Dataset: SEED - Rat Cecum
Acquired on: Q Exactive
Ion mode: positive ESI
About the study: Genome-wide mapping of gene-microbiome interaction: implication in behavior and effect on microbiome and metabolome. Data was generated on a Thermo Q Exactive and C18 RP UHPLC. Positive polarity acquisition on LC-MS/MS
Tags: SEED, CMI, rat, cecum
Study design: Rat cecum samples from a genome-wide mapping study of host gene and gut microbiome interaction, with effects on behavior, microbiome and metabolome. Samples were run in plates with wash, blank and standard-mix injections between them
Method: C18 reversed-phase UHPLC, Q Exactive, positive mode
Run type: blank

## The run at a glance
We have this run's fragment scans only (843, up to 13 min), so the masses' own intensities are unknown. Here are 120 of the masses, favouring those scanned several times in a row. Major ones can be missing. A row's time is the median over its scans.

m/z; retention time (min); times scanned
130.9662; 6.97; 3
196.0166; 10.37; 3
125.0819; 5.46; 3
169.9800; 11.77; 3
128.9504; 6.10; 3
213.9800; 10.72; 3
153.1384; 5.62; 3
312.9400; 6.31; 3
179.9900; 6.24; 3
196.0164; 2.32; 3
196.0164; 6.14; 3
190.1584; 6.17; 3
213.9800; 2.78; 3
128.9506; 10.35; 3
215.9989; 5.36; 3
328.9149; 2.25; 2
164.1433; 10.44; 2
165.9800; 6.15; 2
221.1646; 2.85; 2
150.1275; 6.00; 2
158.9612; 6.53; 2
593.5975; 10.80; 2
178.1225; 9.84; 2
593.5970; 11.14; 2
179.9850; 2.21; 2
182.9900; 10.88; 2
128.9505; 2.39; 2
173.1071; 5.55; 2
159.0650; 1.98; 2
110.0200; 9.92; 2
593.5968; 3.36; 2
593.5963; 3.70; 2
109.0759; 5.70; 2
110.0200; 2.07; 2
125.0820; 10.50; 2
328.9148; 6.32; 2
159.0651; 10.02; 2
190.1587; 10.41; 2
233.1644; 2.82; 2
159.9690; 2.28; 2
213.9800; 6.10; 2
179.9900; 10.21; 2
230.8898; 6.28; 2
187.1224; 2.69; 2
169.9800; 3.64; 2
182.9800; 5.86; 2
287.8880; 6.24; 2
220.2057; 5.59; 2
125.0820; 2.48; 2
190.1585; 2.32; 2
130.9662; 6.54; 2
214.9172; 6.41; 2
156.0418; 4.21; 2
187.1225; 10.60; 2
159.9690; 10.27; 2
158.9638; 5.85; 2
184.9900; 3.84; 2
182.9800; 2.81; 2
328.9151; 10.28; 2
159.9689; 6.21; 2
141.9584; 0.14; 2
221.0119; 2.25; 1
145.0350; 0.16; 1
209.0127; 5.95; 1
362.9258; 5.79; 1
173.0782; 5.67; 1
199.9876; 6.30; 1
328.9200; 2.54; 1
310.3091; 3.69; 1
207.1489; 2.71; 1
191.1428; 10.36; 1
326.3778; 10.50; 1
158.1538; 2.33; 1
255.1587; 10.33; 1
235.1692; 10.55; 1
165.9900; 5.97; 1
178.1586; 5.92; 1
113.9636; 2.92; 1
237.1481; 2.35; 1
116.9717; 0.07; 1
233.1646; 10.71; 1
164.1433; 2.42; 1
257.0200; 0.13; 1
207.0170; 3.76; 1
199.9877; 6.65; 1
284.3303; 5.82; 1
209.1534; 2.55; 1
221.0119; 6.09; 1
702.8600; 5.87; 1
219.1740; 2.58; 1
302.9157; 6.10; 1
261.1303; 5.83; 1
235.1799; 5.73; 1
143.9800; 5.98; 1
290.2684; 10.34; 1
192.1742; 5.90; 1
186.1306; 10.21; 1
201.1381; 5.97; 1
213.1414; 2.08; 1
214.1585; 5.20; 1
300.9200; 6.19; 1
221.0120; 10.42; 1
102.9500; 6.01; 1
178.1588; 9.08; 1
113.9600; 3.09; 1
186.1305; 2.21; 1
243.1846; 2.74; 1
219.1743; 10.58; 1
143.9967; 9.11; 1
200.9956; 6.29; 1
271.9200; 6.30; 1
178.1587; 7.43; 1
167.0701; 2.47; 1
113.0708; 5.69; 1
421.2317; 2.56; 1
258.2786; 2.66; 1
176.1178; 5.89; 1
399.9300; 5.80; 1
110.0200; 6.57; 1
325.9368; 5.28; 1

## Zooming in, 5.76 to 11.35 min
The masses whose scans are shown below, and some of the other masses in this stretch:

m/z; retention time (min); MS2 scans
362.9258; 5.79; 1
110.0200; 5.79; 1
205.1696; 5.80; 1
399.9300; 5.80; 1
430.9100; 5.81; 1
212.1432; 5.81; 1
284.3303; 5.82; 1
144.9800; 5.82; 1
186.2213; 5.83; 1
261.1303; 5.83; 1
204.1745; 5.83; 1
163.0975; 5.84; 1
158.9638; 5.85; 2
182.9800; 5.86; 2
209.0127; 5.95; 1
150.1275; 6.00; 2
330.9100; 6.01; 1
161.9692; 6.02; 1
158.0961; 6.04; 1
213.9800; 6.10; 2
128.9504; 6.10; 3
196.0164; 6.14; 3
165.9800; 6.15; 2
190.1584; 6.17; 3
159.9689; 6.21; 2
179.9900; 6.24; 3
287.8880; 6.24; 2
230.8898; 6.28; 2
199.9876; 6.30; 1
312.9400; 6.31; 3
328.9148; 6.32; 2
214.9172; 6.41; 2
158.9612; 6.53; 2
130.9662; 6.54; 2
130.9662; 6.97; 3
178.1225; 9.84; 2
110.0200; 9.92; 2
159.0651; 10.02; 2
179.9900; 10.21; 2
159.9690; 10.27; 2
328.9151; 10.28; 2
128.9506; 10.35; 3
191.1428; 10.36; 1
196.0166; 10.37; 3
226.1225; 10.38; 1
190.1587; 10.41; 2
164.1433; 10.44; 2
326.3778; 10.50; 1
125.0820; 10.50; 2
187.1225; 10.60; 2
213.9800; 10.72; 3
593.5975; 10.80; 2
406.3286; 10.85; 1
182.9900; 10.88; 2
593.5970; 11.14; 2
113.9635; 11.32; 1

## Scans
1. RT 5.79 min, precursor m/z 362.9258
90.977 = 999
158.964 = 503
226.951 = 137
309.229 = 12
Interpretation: Likely salt cluster ion.

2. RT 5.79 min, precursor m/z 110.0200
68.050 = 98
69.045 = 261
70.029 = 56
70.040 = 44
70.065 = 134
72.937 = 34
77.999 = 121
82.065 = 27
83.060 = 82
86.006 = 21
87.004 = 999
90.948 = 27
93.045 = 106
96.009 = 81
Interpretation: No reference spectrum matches. Formula: undetermined.

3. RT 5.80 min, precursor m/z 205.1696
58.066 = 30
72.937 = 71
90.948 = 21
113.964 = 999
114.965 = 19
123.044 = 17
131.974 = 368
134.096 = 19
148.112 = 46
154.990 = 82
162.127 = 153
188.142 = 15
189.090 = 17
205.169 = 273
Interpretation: Composition C13H21N2+; not identified further. A better scan would help confirm this. Much of the strong signal is not assigned to this ion.

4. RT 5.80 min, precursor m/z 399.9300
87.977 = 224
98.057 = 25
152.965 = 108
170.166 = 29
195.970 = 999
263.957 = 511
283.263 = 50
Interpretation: Likely inorganic or metal-containing ion.

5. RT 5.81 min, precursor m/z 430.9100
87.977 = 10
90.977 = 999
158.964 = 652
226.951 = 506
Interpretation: Likely salt cluster ion.

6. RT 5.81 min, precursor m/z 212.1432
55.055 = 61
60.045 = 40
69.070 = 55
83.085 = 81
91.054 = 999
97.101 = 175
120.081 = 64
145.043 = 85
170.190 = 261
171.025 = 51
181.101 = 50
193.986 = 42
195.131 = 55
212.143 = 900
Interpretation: Best ion formula, uncertain: C15H18N+. The call may need more than this one scan.

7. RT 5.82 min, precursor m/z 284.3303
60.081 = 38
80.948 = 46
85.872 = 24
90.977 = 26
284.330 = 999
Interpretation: Composition C19H42N+; not identified further.

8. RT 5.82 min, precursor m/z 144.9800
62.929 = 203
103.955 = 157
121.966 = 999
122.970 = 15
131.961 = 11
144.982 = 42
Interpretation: Likely inorganic or metal-containing ion. A better scan would help confirm this.

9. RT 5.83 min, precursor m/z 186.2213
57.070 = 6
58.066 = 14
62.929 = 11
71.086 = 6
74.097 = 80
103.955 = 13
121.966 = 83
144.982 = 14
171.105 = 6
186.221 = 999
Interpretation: Fragments: 74.097 C4H12N+, 58.066 C3H8N+. Best ion formula, uncertain: C12H28N+.

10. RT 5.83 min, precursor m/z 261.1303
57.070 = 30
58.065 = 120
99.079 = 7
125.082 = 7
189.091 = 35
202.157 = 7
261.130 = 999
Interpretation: Best ion formula, uncertain: C10H22NaO6+. This ion alone may not settle the call.

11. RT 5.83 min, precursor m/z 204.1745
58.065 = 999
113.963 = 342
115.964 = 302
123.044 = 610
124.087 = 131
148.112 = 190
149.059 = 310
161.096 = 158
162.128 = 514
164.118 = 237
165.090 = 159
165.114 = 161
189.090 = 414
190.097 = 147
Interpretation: Best ion formula, uncertain: C14H22N+. Much of the strong signal is not assigned to this ion.

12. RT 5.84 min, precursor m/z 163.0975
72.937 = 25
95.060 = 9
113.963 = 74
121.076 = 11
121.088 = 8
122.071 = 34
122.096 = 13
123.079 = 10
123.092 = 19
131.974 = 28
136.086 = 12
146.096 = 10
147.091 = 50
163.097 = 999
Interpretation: Assigned ions: 123.092 C7H11N2+, 122.071 C6H8N3+. Best ion formula, uncertain: C8H11N4+.

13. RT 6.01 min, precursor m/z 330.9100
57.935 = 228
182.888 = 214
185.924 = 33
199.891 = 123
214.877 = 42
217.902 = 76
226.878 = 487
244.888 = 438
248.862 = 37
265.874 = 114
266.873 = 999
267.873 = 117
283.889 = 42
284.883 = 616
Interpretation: Likely inorganic or metal-containing ion.

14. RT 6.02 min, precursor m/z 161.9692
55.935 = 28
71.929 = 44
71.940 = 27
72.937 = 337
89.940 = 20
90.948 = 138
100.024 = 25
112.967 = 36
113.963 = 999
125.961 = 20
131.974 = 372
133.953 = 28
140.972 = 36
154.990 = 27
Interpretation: Likely inorganic or metal-containing ion.

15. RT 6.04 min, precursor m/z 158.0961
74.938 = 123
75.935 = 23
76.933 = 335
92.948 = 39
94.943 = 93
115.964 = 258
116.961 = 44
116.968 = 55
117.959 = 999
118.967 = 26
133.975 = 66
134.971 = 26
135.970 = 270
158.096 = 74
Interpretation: Likely inorganic or metal-containing ion.

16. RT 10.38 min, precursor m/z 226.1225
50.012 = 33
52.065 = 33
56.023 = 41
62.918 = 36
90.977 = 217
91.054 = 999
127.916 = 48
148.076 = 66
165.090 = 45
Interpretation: Best ion formula, uncertain: C15H16NO+. The call may need more than this one scan.

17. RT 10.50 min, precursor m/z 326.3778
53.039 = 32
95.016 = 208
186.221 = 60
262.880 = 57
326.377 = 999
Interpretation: Best ion formula, uncertain: C22H48N+. A better scan would help confirm this.

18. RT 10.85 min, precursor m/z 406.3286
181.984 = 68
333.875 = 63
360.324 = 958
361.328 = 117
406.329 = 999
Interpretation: Best ion formula, uncertain: C23H45NNaO3+.
Ranked candidates for C23H45NO3 [M+Na]+: 11-(dodecanoylamino)undecanoic acid, CCCCCCCCCCCC(=O)NCCCCCCCCCCC(=O)O, p=0.13; Serinolamide A, CCCCCCCCCCCCCC=CCCC(=O)N(C)C(CO)COC, p=0.04; other, p=0.83

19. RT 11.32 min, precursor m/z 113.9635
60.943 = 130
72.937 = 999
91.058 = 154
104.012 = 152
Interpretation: Likely inorganic or metal-containing ion.

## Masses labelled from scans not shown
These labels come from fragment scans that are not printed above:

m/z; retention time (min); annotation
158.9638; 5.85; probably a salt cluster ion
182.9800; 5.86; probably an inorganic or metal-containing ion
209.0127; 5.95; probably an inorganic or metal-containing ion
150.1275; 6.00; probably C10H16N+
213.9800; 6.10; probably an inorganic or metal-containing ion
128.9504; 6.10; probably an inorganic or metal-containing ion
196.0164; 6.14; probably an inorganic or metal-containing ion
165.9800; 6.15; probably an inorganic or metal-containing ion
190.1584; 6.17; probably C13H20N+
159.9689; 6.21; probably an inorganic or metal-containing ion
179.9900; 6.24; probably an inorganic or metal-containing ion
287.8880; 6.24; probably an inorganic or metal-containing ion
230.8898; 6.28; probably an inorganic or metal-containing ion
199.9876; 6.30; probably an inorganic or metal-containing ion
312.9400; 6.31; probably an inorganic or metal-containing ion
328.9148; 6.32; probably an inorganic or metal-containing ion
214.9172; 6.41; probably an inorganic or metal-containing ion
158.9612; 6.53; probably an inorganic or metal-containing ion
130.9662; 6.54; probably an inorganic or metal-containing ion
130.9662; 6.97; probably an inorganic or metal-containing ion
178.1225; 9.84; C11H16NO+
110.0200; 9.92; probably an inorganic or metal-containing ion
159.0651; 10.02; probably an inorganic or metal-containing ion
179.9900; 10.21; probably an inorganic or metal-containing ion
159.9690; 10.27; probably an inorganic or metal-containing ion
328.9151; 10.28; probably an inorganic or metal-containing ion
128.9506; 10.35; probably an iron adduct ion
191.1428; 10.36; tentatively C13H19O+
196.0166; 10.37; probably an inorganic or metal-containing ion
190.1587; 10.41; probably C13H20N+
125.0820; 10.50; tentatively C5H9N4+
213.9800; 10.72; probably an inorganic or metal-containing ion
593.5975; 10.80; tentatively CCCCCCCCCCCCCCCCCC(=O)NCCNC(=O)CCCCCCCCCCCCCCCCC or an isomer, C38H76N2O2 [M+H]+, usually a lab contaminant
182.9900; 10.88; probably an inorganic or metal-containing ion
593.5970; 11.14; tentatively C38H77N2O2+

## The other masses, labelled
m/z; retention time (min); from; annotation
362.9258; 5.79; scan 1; probably a salt cluster ion
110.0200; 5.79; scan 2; unassigned
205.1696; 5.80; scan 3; probably C13H21N2+ (the spectrum may be mixed)
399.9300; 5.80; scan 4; probably an inorganic or metal-containing ion
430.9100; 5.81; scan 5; probably a salt cluster ion
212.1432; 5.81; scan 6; tentatively C15H18N+
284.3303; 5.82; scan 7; probably C19H42N+
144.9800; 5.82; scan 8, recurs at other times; probably an inorganic or metal-containing ion (perhaps background, or a peak's tail)
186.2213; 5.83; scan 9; tentatively C12H28N+
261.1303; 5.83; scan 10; tentatively C10H22NaO6+
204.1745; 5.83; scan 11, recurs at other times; tentatively C14H22N+ (the spectrum may be mixed) (perhaps background, or a peak's tail)
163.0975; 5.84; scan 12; tentatively C8H11N4+
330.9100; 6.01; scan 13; probably an inorganic or metal-containing ion
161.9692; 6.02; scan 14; probably an inorganic or metal-containing ion
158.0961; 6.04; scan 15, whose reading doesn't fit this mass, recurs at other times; unassigned (perhaps background, or a peak's tail)
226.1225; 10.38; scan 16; tentatively C15H16NO+
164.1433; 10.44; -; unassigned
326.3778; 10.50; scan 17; tentatively C22H48N+
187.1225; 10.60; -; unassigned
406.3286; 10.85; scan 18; tentatively C23H45NNaO3+
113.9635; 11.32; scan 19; probably an inorganic or metal-containing ion